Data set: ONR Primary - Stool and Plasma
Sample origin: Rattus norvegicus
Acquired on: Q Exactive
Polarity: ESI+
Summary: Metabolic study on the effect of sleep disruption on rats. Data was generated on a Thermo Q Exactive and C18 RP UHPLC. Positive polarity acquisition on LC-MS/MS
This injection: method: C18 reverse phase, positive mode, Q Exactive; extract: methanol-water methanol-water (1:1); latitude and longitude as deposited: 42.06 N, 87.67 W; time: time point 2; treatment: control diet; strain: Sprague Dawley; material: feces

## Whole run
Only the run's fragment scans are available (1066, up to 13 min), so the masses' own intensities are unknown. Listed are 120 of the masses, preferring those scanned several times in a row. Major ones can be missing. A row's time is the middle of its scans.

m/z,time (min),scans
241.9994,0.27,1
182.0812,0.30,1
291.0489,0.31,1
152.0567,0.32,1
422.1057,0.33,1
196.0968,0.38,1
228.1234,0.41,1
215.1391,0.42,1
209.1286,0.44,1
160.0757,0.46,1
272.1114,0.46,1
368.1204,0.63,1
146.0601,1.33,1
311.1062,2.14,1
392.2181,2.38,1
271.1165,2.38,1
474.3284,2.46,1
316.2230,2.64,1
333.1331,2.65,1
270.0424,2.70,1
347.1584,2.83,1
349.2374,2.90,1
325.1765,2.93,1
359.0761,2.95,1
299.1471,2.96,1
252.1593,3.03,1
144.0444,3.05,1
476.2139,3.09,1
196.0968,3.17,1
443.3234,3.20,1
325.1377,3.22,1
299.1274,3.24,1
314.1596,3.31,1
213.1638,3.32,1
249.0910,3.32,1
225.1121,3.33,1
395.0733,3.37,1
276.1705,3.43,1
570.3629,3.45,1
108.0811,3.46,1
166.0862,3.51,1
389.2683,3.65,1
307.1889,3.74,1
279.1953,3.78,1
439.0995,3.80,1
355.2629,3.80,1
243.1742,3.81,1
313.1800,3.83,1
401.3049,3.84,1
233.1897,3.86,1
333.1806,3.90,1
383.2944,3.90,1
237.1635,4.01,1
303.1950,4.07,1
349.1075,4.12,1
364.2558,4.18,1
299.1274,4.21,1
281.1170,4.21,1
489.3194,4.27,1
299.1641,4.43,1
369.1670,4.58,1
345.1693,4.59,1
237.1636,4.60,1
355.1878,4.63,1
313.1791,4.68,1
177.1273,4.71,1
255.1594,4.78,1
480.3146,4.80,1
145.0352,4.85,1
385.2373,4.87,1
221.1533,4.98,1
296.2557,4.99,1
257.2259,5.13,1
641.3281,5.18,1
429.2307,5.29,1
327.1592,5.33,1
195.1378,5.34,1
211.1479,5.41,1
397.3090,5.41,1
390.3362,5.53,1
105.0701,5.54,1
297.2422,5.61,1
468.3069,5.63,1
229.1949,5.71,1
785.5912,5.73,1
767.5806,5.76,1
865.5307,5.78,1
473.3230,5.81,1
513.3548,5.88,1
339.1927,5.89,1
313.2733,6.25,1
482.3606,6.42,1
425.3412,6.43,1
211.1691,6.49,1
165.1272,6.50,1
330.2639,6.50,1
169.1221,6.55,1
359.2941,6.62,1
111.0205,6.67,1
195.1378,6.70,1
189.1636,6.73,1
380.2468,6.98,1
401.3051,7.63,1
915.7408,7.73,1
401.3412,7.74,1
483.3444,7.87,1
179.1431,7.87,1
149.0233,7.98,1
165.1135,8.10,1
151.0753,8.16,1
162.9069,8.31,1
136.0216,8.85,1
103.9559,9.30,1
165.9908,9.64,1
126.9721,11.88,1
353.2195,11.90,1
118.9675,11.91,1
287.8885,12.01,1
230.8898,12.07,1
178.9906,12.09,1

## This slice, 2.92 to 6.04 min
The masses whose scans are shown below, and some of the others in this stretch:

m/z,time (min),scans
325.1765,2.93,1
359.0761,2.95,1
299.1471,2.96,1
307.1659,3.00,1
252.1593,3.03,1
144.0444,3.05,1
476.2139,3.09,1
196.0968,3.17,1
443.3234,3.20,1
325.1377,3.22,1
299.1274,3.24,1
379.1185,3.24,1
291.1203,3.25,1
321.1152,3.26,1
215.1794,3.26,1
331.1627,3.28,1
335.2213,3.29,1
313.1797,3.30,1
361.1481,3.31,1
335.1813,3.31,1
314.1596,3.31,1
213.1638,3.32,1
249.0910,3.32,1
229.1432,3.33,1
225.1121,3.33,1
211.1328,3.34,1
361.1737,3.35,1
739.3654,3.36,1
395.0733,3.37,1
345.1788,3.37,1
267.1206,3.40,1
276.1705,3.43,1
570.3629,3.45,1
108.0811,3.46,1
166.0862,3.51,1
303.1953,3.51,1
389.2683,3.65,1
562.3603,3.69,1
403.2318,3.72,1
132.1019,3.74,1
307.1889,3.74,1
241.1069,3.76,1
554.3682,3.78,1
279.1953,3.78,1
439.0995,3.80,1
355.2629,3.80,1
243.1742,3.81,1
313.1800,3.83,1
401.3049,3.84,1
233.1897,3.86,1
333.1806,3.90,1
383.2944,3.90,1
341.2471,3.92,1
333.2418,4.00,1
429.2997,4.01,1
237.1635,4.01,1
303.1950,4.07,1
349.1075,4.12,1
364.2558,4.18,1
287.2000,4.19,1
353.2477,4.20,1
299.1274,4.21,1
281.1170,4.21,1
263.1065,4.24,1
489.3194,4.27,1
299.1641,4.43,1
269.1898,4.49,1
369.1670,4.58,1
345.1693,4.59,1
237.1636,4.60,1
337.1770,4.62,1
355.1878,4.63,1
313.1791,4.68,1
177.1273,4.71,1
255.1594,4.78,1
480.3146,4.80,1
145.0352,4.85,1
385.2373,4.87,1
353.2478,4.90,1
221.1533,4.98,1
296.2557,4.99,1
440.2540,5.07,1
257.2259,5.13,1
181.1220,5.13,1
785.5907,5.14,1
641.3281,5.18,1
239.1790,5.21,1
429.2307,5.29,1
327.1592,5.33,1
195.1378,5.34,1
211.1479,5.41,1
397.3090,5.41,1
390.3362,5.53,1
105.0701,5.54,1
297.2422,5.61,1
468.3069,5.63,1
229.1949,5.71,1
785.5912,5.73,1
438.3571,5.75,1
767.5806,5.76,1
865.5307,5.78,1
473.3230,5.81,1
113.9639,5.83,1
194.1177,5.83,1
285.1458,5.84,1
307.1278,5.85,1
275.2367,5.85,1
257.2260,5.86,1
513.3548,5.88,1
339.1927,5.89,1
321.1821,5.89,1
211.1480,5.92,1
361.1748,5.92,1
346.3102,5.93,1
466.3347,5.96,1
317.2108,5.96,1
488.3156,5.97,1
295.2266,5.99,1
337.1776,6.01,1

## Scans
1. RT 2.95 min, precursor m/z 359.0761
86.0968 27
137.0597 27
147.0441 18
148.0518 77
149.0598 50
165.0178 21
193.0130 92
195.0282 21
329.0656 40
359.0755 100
Neutral losses: CH2O to 329.0656. Small ions: 86.0968 C5H12N+.

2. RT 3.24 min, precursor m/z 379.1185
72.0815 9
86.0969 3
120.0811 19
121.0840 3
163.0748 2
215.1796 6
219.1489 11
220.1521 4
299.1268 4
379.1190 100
Small ions: 120.0811 C8H10N+, 86.0969 C5H12N+, 72.0815 C4H10N+.

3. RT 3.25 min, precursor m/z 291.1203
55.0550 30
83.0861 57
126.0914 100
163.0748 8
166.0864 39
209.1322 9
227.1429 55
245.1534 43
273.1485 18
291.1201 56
Ion formula probably C14H20NaO5+. This scan alone may not settle the call.

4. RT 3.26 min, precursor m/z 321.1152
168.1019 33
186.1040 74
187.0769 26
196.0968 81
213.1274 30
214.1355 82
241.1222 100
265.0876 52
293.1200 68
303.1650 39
Neutral losses: CO to 293.1200.

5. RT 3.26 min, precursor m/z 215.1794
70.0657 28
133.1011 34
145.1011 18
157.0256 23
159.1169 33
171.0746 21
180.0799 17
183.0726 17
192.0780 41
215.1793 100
Neutral losses: C4H8 to 159.1169. Small ions: 159.1169 C12H15+, 145.1011 C11H13+, 133.1011 C10H13+.

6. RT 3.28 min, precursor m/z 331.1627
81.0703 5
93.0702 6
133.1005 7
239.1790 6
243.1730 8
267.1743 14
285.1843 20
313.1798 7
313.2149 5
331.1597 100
Small ions: 93.0702 C7H9+, 81.0703 C6H9+.

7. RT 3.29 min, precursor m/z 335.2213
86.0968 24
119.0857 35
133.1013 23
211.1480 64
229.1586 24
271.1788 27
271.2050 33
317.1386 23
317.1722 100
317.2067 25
Neutral losses: CH2O2 + H2O to 271.2050. Small ions: 133.1013 C10H13+, 119.0857 C9H11+, 86.0968 C5H12N+.

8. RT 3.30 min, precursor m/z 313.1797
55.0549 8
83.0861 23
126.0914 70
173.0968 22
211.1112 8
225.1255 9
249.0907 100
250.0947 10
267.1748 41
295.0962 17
Ion formula probably C20H25O3+. Much of the strong signal is not assigned to this ion.

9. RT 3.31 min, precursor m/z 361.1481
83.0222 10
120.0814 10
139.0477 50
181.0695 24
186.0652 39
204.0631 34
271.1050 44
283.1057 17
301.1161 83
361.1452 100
Small ions: 120.0814 C8H10N+.

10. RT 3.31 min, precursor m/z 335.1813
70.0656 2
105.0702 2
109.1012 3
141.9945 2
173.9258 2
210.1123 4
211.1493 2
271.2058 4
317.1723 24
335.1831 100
Level 4: C14H26N2O7 | [M+H]+.
Peaks:
- 70.0656 = C4H8N+
- 105.0702 = C8H9+
- 109.1012 = C8H13+
- 210.1123 = C11H16NO3+
- 317.1723 = C14H25N2O6+ loss of H2O
- 335.1831 = C14H27N2O7+ precursor

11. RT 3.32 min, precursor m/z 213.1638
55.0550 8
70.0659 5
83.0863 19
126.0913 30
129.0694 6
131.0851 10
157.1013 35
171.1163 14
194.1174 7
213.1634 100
Neutral losses: C3H6 to 171.1163, C4H8 to 157.1013. Small ions: 157.1013 C12H13+.

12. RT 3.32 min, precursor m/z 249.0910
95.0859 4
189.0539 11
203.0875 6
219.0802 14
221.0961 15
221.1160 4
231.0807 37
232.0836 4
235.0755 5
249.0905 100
C17H13O2+; most likely C17H12O2 as [M+H]+. No structure assigned.
Chance of each structure for C17H12O2 [M+H]+:
- 16,17-dihydro-15H-cyclopenta[a]phenanthrene-3,4-dione, O=C1C=Cc2c(ccc3c4c(ccc23)CCC4)C1=O: 0.20
- 2,6-dihydro-1H-cyclopenta[a]phenanthrene-3,17-dione, O=C1C=C2CC=c3c4c(ccc3=C2CC1)C(=O)C=C4: 0.04
- something else: 0.76
Peaks:
- 219.0802 = C16H11O+ loss of CH2O
- 221.0961 = C16H13O+ loss of CO
- 231.0807 = C17H11O+ loss of H2O
- 235.0755 = C16H11O2+ loss of CH2
- 249.0905 = C17H13O2+ precursor

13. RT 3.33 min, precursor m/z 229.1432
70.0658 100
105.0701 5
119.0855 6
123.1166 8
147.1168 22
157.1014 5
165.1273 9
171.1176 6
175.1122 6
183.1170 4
Small ions: 165.1273 C11H17O+, 123.1166 C9H15+, 70.0658 C4H8N+.

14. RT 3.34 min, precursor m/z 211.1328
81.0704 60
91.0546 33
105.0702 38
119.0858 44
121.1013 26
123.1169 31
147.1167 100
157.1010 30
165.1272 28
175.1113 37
Tentatively the lipid FA 12:2;O2 (C12H20O4, [M+H-H2O]+).
Peaks:
- 81.0704 = C6H9+ loss of C6H10O3
- 91.0546 = C7H7+ loss of C5H12O3
- 105.0702 = C8H9+ loss of C4H10O3
- 119.0858 = C9H11+ loss of C3H8O3
- 121.1013 = C9H13+ loss of C3H6O3
- 123.1169 = C9H15+ loss of C3H4O3
- 147.1167 = C11H15+ loss of CH2O2 + H2O
- 157.1010 = C12H13+ loss of 3 H2O
- 165.1272 = C11H17O+ loss of CH2O2
- 175.1113 = C12H15O+ loss of 2 H2O

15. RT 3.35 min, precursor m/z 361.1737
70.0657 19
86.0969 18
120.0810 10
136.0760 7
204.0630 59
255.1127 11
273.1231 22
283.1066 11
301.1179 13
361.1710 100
Small ions: 136.0760 C8H10NO+, 120.0810 C8H10N+, 86.0969 C5H12N+, 70.0657 C4H8N+.

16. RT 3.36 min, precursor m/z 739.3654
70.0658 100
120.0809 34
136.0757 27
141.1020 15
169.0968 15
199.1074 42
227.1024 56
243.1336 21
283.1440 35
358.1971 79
Small ions: 136.0757 C8H10NO+, 120.0809 C8H10N+, 70.0658 C4H8N+.

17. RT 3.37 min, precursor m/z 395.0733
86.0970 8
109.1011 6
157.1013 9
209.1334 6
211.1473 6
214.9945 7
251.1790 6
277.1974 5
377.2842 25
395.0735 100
Small ions: 157.1013 C12H13+, 109.1011 C8H13+, 86.0970 C5H12N+.

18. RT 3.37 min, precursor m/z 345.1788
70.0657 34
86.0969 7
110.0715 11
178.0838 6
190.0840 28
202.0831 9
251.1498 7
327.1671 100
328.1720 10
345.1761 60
Small ions: 110.0715 C5H8N3+, 86.0969 C5H12N+, 70.0657 C4H8N+.

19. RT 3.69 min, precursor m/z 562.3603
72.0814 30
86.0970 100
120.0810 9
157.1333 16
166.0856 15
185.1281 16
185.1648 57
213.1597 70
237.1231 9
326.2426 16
C29H48N5O6+; most likely C29H47N5O6 as [M+H]+. No structure assigned.
Peaks:
- 72.0814 = C4H10N+
- 86.0970 = C5H12N+
- 120.0810 = C8H10N+
- 157.1333 = C8H17N2O+
- 185.1281 = C9H17N2O2+
- 185.1648 = C10H21N2O+
- 213.1597 = C11H21N2O2+
- 237.1231 = C12H17N2O3+

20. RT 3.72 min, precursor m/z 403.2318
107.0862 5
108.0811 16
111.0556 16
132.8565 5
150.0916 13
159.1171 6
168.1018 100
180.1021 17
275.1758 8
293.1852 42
Ion formula probably C21H31N4O4+.
Peaks:
- 107.0862 = C8H11+
- 108.0811 = C7H10N+
- 111.0556 = C5H7N2O+
- 150.0916 = C9H12NO+
- 159.1171 = C12H15+
- 168.1018 = C9H14NO2+
- 180.1021 = C10H14NO2+
- 275.1758 = C16H23N2O2+ loss of C5H8N2O2

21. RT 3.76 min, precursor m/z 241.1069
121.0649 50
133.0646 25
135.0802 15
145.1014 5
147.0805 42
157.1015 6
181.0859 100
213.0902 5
C12H17O5+; most likely C12H16O5 as [M+H]+. No structure assigned.
Peaks:
- 121.0649 = C8H9O+ loss of C4H8O4
- 133.0646 = C9H9O+ loss of C3H8O4
- 135.0802 = C9H11O+ loss of C3H6O4
- 145.1014 = C11H13+ loss of CH4O5
- 147.0805 = C10H11O+ loss of C2H6O4
- 181.0859 = C10H13O3+ loss of C2H4O2

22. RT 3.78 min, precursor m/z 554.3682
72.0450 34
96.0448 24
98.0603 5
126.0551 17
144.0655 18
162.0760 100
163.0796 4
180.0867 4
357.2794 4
C30H52NO8+; most likely C30H51NO8 as [M+H]+. No structure assigned.
Peaks:
- 72.0450 = C3H6NO+
- 96.0448 = C5H6NO+
- 98.0603 = C5H8NO+
- 126.0551 = C6H8NO2+
- 144.0655 = C6H10NO3+
- 162.0760 = C6H12NO4+
- 180.0867 = C6H14NO5+
- 357.2794 = C24H37O2+ loss of C6H15NO6

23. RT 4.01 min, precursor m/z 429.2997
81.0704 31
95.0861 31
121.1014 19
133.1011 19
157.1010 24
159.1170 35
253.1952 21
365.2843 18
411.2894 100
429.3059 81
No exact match. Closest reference: 3-alpha-7-beta-12-keto, CC(CCC(=O)O)C1CCC2C3C(O)CC4CC(O)CCC4(C)C3CC(=O)C12C ([M+H-2H2O]+ 371.2581), shifted by +58.0419 (+C3H6O). That gives C27H41O4+. The link is tentative.
Peaks:
- 95.0861 = C7H11+
- 121.1014 = C9H13+
- 133.1011 = C10H13+
- 157.1010 = C12H13+
- 159.1170 = C12H15+
- 253.1952 = C19H25+ loss of C8H16O4
- 365.2843 = C26H37O+ loss of CH2O2 + H2O
- 411.2894 = C27H39O3+ loss of H2O

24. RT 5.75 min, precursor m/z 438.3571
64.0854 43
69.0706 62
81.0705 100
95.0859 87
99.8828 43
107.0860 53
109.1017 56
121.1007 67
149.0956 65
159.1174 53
C26H48NO4+; most likely C26H44O4 as [M+NH4]+. No structure assigned.
Peaks:
- 69.0706 = C5H9+
- 81.0705 = C6H9+
- 95.0859 = C7H11+
- 107.0860 = C8H11+
- 109.1017 = C8H13+
- 121.1007 = C9H13+
- 149.0956 = C10H13O+
- 159.1174 = C12H15+

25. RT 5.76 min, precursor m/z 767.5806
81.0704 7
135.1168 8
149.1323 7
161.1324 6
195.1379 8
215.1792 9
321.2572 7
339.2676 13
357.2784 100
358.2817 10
Tentatively CC(CCC(=O)OC1CCC2(C)C(CCC3C2CC(O)C2(C)C(C(C)CCC(=O)O)CCC32)C1)C1CCC2C3CCC4CC(O)CCC4(C)C3CC(O)C12C or a related isomer (C48H78O7, [M+H]+).
Peaks:
- 81.0704 = C6H9+
- 135.1168 = C10H15+
- 149.1323 = C11H17+
- 161.1324 = C12H17+
- 195.1379 = C12H19O2+
- 215.1792 = C16H23+
- 321.2572 = C24H33+
- 339.2676 = C24H35O+
- 357.2784 = C24H37O2+

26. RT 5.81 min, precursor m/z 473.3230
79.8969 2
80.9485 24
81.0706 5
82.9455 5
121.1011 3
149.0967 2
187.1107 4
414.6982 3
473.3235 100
Composition C27H46NaO5+; not identified further. This ion alone may not settle the call.

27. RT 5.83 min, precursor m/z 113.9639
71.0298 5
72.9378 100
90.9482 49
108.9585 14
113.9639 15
Likely iron adduct ion: FeC2H4NO+.

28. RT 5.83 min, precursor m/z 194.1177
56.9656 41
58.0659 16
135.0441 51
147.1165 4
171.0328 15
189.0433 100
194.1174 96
Composition C11H16NO2+; not identified further.

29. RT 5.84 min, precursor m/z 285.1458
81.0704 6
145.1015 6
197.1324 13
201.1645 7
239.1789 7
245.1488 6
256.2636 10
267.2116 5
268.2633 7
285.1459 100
Ion formula probably C16H22NaO3+. This scan alone may not settle the call.
Chance of each structure for C16H22O3 [M+Na]+:
- fencibutirol, CCC(C(=O)O)C1(O)CCC(c2ccccc2)CC1: 0.17
- something else: 0.83
Peaks:
- 81.0704 = C6H9+
- 145.1015 = C11H13+ loss of C5H9NaO3
- 197.1324 = C15H17+
- 201.1645 = C15H21+ loss of CHNaO3
- 285.1459 = C16H22NaO3+ precursor

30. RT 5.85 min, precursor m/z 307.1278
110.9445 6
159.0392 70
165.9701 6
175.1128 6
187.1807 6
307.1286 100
Ion formula probably C14H16N6NaO+.

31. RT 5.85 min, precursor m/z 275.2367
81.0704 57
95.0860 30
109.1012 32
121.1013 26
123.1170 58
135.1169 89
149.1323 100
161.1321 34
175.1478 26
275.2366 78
Small ions: 149.1323 C11H17+, 135.1169 C10H15+, 123.1170 C9H15+, 121.1013 C9H13+, 109.1012 C8H13+, 95.0860 C7H11+, 81.0704 C6H9+.

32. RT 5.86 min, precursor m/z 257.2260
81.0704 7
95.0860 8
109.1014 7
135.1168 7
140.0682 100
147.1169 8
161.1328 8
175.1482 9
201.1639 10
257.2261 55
Composition C19H29+; not identified further. Much of the strong signal is not assigned to this ion.

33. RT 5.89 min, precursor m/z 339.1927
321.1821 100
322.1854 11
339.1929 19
Ion formula probably C20H28NaO3+.
Peaks:
- 321.1821 = C20H26NaO2+ loss of H2O
- 339.1929 = C20H28NaO3+ precursor

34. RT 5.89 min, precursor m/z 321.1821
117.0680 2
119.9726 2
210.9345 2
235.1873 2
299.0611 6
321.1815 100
Composition C20H26NaO2+; not identified further. This ion alone may not settle the call.

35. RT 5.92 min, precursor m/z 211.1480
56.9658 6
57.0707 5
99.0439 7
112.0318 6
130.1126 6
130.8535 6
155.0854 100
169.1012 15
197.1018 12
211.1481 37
Composition C16H19+; not identified further. This scan alone may not settle the call.
Peaks:
- 57.0707 = C4H9+ loss of C12H10
- 155.0854 = C12H11+ loss of C4H8
- 169.1012 = C13H13+ loss of C3H6
- 211.1481 = C16H19+ precursor

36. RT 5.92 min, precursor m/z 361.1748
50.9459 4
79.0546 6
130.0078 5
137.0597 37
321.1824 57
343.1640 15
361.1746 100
Neutral losses: H2O to 343.1640. Candidate ion formulas, none certain: C19H25N2O5+ 0.61; C15H31NaO6P+ 0.24. If right, neutral C19H24N2O5, [M+H]+. Under C19H25N2O5+: assigned product ions: 137.0597 C8H9O2+, 79.0546 C6H7+.

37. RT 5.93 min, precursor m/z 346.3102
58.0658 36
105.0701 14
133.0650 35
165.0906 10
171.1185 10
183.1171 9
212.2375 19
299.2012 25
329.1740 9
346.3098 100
Ion formula probably C23H40NO+.
Peaks:
- 58.0658 = C3H8N+
- 105.0701 = C8H9+
- 133.0650 = C9H9O+
- 183.1171 = C14H15+
- 212.2375 = C14H30N+ loss of C9H10O
- 346.3098 = C23H40NO+ precursor

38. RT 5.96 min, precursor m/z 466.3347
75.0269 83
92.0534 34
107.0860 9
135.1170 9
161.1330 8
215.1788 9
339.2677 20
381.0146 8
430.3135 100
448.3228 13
Tentatively CSCCNC(=O)CCC(C)C1CCC2C3CCC4CC(O)CCC4(C)C3CC(O)C12C or a related isomer (C27H47NO3S, [M+H]+). Likely class: Steroids and steroid derivatives.
Chance of each structure for C27H47NO3S [M+H]+:
- CSCCNC(=O)CCC(C)C1CCC2C3CCC4CC(O)CCC4(C)C3CC(O)C12C: 0.25
- CSCCNC(=O)CCC(C)C1CCC2C3C(O)CC4CC(O)CCC4(C)C3CCC12C: 0.19
- something else: 0.56
Peaks:
- 75.0269 = C3H7S+
- 92.0534 = C3H10NS+
- 107.0860 = C8H11+
- 135.1170 = C10H15+
- 161.1330 = C12H17+
- 215.1788 = C16H23+
- 339.2677 = C24H35O+
- 430.3135 = C27H44NOS+ loss of 2 H2O

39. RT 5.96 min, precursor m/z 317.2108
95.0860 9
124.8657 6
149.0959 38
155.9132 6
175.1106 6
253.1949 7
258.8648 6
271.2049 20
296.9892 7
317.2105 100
C20H29O3+; most likely C20H28O3 as [M+H]+. No structure assigned.
Chance of each structure for C20H28O3 [M+H]+:
- 12-Hydroxydehydroabietic Acid, CC(C)c1cc2c(cc1O)C1(C)CCCC(C)(C(=O)O)C1CC2: 0.42
- 4beta-Carboxy-19-nortotarol, CC(C)c1c(O)ccc2c1CCC1C(C)(C(=O)O)CCCC21C: 0.09
- CC(C)c1ccc2c(c1O)CCC1C(C)(C(=O)O)CCCC21C: 0.06
- something else: 0.43
Peaks:
- 95.0860 = C7H11+
- 149.0959 = C10H13O+ loss of C10H16O2
- 253.1949 = C19H25+ loss of CH2O2 + H2O
- 317.2105 = C20H29O3+ precursor

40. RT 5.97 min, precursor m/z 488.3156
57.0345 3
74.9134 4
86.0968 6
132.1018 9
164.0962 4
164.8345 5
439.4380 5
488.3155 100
Appears at about the same time as scan 38, and together they fit one molecule, C27H47NO3S, as [M+H]+ there and [M+Na]+ here. Tentatively CSCCNC(=O)CCC(C)C1CCC2C3CCC4CC(O)CCC4(C)C3CC(O)C12C or a related isomer (C27H47NO3S, [M+Na]+). Likely class: Steroids and steroid derivatives. This ion alone may not settle the call.
Peaks:
- 57.0345 = C3H5O+
- 86.0968 = C5H12N+
- 132.1018 = C6H14NO2+
- 488.3155 = C27H47NNaO3S+ precursor

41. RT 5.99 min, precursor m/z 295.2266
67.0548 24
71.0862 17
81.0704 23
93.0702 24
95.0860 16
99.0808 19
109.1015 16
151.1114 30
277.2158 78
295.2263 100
C18H31O3+; most likely C18H30O3 as [M+H]+. No structure assigned.
Peaks:
- 67.0548 = C5H7+
- 71.0862 = C5H11+
- 81.0704 = C6H9+
- 93.0702 = C7H9+
- 95.0860 = C7H11+
- 99.0808 = C6H11O+ loss of C12H20O2
- 109.1015 = C8H13+ loss of C10H18O3
- 151.1114 = C10H15O+ loss of C8H16O2
- 277.2158 = C18H29O2+ loss of H2O
- 295.2263 = C18H31O3+ precursor

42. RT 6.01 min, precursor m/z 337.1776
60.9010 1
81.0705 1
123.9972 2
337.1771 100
Ion formula probably C20H26NaO3+. This scan alone may not settle the call.

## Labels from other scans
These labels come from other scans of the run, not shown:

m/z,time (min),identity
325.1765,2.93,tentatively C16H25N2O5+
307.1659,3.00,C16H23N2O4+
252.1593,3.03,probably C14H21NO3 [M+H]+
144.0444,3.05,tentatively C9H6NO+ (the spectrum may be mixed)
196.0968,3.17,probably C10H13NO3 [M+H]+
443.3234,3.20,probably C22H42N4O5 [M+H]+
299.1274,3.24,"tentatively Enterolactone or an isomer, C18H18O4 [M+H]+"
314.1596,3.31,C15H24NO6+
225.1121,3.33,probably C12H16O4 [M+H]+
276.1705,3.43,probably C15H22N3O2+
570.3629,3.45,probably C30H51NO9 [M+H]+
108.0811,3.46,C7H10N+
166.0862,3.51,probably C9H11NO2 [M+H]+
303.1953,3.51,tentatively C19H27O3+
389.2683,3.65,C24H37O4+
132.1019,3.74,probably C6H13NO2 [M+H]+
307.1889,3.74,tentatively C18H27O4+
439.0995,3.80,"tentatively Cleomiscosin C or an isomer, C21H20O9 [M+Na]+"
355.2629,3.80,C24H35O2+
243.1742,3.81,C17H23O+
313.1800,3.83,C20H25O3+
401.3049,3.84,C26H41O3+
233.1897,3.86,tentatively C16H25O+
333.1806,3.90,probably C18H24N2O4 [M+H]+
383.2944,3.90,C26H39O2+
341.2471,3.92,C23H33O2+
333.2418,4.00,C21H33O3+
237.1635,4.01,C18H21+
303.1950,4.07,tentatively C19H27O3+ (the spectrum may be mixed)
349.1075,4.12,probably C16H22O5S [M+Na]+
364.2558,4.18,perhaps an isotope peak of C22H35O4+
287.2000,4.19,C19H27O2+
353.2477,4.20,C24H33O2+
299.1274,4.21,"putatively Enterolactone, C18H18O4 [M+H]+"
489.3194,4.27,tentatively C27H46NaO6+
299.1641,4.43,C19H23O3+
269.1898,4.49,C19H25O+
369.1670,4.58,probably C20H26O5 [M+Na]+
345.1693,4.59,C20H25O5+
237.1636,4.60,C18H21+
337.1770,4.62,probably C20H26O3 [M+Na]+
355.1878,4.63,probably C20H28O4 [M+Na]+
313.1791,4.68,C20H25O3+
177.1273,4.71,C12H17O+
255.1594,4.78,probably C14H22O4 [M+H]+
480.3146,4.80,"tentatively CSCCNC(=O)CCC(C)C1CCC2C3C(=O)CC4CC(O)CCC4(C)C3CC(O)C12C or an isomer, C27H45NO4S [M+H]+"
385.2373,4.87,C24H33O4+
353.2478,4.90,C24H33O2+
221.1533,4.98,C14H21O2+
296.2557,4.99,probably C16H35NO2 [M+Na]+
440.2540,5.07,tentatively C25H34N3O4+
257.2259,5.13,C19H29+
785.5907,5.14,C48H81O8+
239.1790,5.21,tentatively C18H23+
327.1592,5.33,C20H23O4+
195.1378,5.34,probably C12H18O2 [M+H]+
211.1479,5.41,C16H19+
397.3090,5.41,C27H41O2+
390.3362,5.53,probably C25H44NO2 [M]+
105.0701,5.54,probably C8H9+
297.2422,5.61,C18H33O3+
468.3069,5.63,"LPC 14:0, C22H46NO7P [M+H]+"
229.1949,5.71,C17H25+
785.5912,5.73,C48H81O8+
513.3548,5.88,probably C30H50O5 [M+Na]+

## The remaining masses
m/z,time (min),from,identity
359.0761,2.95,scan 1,unlabelled
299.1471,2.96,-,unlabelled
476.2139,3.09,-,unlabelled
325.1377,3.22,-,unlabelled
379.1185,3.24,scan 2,unlabelled
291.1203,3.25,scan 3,tentatively C14H20NaO5+
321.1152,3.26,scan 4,unlabelled
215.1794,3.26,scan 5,unlabelled
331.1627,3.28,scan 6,unlabelled
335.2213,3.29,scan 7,unlabelled
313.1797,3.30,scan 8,tentatively C20H25O3+ (the spectrum may be mixed)
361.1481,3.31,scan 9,unlabelled
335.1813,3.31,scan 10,probably C14H26N2O7 [M+H]+
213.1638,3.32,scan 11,unlabelled
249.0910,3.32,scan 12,probably C17H12O2 [M+H]+
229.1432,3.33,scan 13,unlabelled
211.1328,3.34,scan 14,"tentatively FA 12:2;O2, C12H20O4 [M+H-H2O]+"
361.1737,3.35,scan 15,unlabelled
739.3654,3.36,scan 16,unlabelled
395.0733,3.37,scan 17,unlabelled
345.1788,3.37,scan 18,unlabelled
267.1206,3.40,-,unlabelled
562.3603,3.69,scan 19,probably C29H47N5O6 [M+H]+
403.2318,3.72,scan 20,tentatively C21H31N4O4+
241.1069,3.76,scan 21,probably C12H16O5 [M+H]+
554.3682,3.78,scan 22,probably C30H51NO8 [M+H]+
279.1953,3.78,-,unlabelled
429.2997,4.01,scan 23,C27H41O4+
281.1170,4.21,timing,probably [M+H-H2O]+ of the molecule that gives 299.1274 (putatively Enterolactone)
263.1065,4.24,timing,probably [M+H-2H2O]+ of the molecule that gives 299.1274 (putatively Enterolactone)
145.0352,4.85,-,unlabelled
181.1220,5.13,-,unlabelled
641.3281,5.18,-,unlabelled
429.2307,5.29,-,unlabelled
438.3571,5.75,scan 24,probably C26H44O4 [M+NH4]+
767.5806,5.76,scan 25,"tentatively CC(CCC(=O)OC1CCC2(C)C(CCC3C2CC(O)C2(C)C(C(C)CCC(=O)O)CCC32)C1)C1CCC2C3CCC4CC(O)CCC4(C)C3CC(O)C12C or an isomer, C48H78O7 [M+H]+"
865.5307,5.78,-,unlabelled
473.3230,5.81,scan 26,probably C27H46NaO5+
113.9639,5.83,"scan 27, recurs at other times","probably an iron adduct ion (perhaps background, or a peak's tail)"
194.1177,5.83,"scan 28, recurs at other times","probably C11H16NO2+ (perhaps background, or a peak's tail)"
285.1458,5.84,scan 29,tentatively C16H22NaO3+
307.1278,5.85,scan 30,tentatively C14H16N6NaO+
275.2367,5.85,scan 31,unlabelled
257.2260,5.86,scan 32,probably C19H29+ (the spectrum may be mixed)
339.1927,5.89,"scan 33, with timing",probably [M+Na]+ of the molecule that gives 317.2108 (C20H28O3)
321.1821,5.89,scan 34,probably C20H26NaO2+
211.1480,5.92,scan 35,probably C16H19+
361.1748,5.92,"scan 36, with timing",probably [M+2Na-H]+ of the molecule that gives 317.2108 (C20H28O3)
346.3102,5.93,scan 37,tentatively C23H40NO+
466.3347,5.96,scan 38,"tentatively CSCCNC(=O)CCC(C)C1CCC2C3CCC4CC(O)CCC4(C)C3CC(O)C12C or an isomer, C27H47NO3S [M+H]+"
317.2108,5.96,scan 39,probably C20H28O3 [M+H]+
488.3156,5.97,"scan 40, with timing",probably [M+Na]+ of the molecule that gives 466.3347 (C27H47NO3S)
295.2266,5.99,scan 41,probably C18H30O3 [M+H]+
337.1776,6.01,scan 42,tentatively C20H26NaO3+

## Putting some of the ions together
- At 4.21 min, 3 masses probably come from one molecule, putatively Enterolactone (C18H18O4): 299.1274 [M+H]+, 281.1170 [M+H-H2O]+ and 263.1065 [M+H-2H2O]+.
- At 5.96 min, 2 masses probably come from one molecule, tentatively CSCCNC(=O)CCC(C)C1CCC2C3CCC4CC(O)CCC4(C)C3CC(O)C12C or an isomer (C27H47NO3S): 466.3347 [M+H]+ and 488.3156 [M+Na]+.
- At 5.96 min, 3 masses probably come from one molecule, C20H28O3: 317.2108 [M+H]+, 339.1927 [M+Na]+ and 361.1748 [M+2Na-H]+.